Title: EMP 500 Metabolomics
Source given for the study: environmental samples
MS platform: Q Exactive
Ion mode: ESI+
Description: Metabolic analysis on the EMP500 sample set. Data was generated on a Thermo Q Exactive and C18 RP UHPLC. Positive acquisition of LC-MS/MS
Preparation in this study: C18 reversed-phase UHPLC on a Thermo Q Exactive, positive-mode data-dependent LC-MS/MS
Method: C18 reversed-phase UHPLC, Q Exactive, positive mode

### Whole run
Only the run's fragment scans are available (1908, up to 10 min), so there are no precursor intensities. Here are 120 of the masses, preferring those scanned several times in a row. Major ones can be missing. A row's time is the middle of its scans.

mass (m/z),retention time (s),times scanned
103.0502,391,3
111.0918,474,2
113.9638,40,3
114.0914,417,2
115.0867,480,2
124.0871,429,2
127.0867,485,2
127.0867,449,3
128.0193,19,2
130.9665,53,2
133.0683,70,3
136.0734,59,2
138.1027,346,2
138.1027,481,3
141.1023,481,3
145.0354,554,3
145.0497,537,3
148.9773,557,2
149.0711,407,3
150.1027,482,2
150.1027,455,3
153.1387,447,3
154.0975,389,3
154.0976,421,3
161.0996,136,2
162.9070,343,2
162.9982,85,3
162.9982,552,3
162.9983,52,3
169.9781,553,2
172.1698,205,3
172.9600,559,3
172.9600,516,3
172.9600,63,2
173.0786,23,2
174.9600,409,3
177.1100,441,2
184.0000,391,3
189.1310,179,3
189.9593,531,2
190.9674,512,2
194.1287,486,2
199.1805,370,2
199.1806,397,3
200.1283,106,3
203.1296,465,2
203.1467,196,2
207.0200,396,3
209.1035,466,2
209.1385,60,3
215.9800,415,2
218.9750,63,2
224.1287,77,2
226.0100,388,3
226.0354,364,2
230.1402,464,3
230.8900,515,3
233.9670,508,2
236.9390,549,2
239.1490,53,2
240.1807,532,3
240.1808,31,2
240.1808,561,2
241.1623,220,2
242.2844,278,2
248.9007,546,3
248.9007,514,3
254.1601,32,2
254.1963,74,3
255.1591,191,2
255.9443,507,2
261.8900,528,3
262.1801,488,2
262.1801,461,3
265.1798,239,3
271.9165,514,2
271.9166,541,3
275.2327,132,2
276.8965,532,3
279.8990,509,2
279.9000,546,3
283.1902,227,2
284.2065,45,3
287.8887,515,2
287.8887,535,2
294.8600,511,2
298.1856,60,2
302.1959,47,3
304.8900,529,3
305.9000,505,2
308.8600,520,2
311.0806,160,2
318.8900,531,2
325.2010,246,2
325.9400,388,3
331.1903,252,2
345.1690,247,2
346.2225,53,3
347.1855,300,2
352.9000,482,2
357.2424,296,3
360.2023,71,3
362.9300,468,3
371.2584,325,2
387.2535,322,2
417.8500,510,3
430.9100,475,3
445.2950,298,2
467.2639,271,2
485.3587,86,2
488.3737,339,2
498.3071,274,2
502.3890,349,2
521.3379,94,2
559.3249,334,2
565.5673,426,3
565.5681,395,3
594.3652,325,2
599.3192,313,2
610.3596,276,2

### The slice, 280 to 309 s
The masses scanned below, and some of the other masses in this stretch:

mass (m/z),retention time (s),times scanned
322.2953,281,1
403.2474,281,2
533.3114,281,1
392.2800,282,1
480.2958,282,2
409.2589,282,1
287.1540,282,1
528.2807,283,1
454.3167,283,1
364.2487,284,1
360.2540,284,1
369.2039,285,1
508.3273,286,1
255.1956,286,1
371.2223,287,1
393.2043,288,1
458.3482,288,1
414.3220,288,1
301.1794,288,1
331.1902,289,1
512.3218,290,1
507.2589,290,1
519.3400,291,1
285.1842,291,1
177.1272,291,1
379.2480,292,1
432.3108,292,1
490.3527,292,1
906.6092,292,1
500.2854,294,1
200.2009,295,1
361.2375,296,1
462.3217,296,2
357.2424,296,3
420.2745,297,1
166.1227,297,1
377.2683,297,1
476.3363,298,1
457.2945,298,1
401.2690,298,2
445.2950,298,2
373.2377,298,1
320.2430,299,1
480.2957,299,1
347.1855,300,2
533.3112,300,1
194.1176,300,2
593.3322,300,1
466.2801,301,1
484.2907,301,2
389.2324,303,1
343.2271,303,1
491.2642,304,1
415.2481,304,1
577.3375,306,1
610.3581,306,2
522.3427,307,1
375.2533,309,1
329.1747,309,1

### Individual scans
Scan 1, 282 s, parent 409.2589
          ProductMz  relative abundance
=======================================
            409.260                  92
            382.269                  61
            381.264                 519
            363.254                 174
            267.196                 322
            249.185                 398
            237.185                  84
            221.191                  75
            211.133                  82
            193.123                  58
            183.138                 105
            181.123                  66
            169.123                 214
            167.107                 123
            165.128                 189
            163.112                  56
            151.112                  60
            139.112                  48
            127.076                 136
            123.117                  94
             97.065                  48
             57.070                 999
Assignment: Composition C23H37O6+; not identified further.

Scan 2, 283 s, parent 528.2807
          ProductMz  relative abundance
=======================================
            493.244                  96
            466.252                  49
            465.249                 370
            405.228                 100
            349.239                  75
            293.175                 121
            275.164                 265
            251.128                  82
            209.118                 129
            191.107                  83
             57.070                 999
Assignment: C26H42NO10+; most likely C26H38O10 as [M+NH4]+. No structure assigned. Class: Carboxylic acids and derivatives.

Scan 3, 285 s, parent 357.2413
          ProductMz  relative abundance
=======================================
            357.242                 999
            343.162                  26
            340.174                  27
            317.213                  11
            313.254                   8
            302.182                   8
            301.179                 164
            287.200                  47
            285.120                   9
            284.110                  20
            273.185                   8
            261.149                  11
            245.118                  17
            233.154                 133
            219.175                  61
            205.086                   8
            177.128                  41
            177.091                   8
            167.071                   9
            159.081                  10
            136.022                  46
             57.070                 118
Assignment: Composition C23H33O3+; not identified further.

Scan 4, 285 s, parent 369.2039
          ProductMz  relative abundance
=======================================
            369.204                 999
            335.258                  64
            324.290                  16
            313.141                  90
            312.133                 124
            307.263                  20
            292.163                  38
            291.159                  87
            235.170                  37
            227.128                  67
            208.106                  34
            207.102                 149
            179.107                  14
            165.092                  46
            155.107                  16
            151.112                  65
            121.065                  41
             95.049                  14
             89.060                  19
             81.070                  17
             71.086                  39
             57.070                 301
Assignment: C21H30NaO4+; most likely C21H30O4 as [M+Na]+. No structure assigned.

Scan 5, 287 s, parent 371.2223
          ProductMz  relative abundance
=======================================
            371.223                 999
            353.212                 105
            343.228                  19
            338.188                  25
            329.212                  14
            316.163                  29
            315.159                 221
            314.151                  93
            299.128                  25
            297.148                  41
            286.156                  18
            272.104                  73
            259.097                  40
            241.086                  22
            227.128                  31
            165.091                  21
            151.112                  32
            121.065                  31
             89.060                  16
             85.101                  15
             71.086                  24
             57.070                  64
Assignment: Composition C23H31O4+; not identified further.

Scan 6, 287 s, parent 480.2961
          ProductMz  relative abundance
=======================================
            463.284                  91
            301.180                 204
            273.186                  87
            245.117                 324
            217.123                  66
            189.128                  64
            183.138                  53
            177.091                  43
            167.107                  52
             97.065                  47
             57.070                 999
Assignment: Ion formula probably C26H42NO7+. A better scan would help confirm this.

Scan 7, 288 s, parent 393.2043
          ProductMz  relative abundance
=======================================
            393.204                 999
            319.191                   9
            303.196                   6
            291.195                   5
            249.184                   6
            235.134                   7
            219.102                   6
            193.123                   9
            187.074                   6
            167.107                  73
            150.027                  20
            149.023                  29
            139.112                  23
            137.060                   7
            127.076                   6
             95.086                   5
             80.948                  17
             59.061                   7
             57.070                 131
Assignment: Ion formula probably C23H30NaO4+. Another ion of the same compound would help confirm this.

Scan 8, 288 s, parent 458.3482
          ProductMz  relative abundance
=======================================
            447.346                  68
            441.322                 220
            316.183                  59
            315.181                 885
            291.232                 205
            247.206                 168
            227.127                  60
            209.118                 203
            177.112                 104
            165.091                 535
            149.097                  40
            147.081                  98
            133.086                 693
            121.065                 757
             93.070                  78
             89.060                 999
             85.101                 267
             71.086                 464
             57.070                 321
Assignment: Precursor loses NH3 to 441.322. C25H48NO6+; most likely C25H44O6 as [M+NH4]+. No structure assigned. Class: Benzene and substituted derivatives.
Candidates for C25H44O6 [M+NH4]+, with the chance of each:
CCCCCCC(C)(C)c1ccc(OCCOCCOCCOCCOCCO)cc1 (28%)
CCCCCCCCCc1ccc(OCCOCCOCCOCCOCCO)cc1 (14%)
not listed (58%)

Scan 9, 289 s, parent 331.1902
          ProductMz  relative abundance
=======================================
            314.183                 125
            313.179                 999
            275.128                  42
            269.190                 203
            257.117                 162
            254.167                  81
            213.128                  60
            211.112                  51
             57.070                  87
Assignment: Composition C20H27O4+; not identified further.

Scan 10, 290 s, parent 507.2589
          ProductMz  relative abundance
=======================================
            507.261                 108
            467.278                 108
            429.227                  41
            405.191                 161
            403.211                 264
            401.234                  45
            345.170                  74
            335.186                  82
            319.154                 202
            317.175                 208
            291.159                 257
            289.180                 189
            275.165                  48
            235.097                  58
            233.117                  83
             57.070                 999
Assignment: Ion formula probably C27H39O9+.

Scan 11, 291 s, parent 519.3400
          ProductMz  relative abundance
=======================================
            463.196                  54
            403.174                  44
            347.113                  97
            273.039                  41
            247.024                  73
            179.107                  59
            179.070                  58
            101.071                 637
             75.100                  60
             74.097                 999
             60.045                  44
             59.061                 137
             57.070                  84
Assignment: Low-mass fragments fit 101.071 C4H9N2O+, 74.097 C4H12N+, 59.061 C2H7N2+, 57.070 C4H9+. No confident formula. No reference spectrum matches.

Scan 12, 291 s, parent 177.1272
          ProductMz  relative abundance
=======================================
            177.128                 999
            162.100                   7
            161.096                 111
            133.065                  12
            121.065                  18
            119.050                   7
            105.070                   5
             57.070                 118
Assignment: Composition C12H17O+; not identified further.

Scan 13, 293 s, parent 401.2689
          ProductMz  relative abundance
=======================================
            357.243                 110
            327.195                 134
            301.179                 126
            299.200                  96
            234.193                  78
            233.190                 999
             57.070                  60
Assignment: C25H37O4+; most likely C25H36O4 as [M+H]+. No structure assigned.

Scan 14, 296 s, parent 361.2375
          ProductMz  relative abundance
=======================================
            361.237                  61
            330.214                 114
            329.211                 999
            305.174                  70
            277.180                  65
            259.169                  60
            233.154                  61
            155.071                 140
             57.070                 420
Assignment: Composition C22H33O4+; not identified further.

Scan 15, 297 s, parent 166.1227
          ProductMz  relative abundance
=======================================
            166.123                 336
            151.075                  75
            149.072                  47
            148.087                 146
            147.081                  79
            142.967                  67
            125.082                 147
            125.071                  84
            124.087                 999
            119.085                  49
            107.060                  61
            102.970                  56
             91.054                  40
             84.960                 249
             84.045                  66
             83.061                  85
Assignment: Ion formula probably C10H16NO+.

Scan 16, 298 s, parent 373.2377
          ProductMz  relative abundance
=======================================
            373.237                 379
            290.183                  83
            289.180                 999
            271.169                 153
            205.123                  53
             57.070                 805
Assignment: Ion formula probably C23H33O4+.

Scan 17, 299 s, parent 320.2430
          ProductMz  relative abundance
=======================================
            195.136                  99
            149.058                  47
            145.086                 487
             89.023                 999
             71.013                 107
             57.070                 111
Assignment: Tentatively dibutyl 2-butoxybutanedioate, CCCCOC(=O)CC(OCCCC)C(=O)OCCCC (C16H30O5, [M+NH4]+).
Candidates for C16H30O5 [M+NH4]+, with the chance of each:
dibutyl 2-butoxybutanedioate, CCCCOC(=O)CC(OCCCC)C(=O)OCCCC (54%)
bis(2-methylpropyl) 2-(2-methylpropoxy)butanedioate, CC(C)COC(=O)CC(OCC(C)C)C(=O)OCC(C)C (15%)
bis(2-methylpropyl) 2-butoxybutanedioate, CCCCOC(CC(=O)OCC(C)C)C(=O)OCC(C)C (4%)
not listed (27%)

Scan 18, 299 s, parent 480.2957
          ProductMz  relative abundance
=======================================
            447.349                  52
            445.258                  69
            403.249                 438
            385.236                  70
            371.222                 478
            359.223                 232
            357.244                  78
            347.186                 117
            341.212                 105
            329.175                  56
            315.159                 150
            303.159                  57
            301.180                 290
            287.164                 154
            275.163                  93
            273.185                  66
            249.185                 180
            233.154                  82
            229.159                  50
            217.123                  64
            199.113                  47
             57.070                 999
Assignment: C26H42NO7+; most likely C26H38O7 as [M+NH4]+. No structure assigned.

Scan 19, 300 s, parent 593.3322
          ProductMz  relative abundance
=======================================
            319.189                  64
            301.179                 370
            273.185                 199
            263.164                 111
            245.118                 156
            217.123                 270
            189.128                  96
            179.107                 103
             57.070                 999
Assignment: Composition C32H49O10+; not identified further.

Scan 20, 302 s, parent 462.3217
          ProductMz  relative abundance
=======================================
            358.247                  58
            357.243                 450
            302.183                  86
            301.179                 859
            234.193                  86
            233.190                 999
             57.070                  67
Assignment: Ion formula probably C27H44NO5+.

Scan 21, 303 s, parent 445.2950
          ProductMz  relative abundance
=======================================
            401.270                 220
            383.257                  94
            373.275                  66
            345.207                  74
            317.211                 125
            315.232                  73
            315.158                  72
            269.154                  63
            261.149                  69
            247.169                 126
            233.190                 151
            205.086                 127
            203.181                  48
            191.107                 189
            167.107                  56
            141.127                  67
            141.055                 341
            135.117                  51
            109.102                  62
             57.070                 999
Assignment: Composition C27H41O5+; not identified further.

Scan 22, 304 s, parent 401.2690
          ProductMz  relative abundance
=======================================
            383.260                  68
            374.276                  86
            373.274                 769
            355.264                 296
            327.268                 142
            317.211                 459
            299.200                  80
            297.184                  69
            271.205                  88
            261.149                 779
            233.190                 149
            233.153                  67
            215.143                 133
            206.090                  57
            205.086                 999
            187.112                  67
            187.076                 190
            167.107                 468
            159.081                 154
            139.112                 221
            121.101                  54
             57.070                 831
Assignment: Composition C25H37O4+; not identified further.

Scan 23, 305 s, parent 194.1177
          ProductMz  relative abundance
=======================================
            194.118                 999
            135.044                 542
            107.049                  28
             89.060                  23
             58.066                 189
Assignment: Precursor loses C3H9N to 135.044. C11H16NO2+; most likely C11H16NO2 as [M]+. No structure assigned.
Candidates for C11H16NO2 [M]+, with the chance of each:
(4-carboxyphenyl)methyl-trimethylazanium, C[N+](C)(C)Cc1ccc(C(=O)O)cc1 (57%)
(3-carboxyphenyl)methyl-trimethylazanium, C[N+](C)(C)Cc1cccc(C(=O)O)c1 (6%)
not listed (37%)

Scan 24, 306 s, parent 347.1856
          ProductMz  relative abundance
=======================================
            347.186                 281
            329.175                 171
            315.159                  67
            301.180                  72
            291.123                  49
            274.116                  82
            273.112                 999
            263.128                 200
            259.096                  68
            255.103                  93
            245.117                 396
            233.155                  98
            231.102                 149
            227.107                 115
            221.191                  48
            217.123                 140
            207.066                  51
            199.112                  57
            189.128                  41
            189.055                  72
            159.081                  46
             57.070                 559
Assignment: Composition C20H27O5+; not identified further. Possibly formed in the source.

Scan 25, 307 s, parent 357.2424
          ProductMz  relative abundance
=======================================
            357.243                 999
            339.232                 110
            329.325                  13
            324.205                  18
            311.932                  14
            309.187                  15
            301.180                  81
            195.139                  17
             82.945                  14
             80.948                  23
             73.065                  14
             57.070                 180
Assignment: Composition C23H33O3+; not identified further.

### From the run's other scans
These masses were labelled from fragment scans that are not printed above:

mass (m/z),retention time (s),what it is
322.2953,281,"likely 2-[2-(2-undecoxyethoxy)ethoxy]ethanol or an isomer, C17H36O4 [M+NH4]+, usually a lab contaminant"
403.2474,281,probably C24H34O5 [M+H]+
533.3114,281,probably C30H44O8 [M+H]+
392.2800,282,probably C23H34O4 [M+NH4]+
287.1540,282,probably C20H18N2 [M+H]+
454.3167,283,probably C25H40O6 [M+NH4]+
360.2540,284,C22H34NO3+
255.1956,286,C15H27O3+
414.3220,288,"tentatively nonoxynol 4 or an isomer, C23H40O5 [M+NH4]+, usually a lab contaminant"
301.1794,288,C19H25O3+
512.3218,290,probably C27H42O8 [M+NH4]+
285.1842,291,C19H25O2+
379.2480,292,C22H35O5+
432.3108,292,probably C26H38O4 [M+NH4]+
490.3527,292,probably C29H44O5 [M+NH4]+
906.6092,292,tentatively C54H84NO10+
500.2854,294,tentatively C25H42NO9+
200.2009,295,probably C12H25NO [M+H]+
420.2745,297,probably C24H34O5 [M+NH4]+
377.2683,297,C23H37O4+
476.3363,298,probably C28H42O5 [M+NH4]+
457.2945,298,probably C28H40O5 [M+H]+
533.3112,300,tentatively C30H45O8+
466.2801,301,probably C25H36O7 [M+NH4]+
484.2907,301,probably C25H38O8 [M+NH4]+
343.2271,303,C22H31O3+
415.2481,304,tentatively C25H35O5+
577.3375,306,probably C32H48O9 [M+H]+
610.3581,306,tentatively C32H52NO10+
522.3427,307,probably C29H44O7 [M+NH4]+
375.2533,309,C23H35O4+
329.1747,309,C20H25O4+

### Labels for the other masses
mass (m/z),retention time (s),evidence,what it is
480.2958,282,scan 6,tentatively C26H42NO7+
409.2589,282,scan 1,C23H37O6+
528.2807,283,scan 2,probably C26H38O10 [M+NH4]+
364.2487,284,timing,probably [M+NH4]+ of the molecule that gives 369.2039 (C21H30O4)
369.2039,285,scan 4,probably C21H30O4 [M+Na]+
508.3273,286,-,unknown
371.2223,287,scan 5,C23H31O4+
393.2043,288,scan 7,tentatively C23H30NaO4+
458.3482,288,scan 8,"probably C25H44O6 [M+NH4]+, in a PEG-type series, so probably a contaminant"
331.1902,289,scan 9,C20H27O4+
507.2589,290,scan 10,tentatively C27H39O9+
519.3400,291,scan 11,unknown
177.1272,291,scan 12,C12H17O+
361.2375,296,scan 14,C22H33O4+
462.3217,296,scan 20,tentatively C27H44NO5+
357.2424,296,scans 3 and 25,C23H33O3+
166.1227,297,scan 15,tentatively C10H16NO+
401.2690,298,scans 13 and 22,probably C25H36O4 [M+H]+
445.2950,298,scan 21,C27H41O5+
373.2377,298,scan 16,tentatively C23H33O4+
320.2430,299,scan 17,"tentatively dibutyl 2-butoxybutanedioate, C16H30O5 [M+NH4]+, usually a lab contaminant"
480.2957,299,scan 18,probably C26H38O7 [M+NH4]+
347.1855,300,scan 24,C20H27O5+
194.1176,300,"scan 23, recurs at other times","probably C11H16NO2 [M]+ (perhaps background, or a peak's tail)"
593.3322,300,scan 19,C32H49O10+
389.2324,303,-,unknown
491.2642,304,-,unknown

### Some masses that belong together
- At 285 s, 2 masses probably come from one molecule, C21H30O4: 369.2039 [M+Na]+ and 364.2487 [M+NH4]+.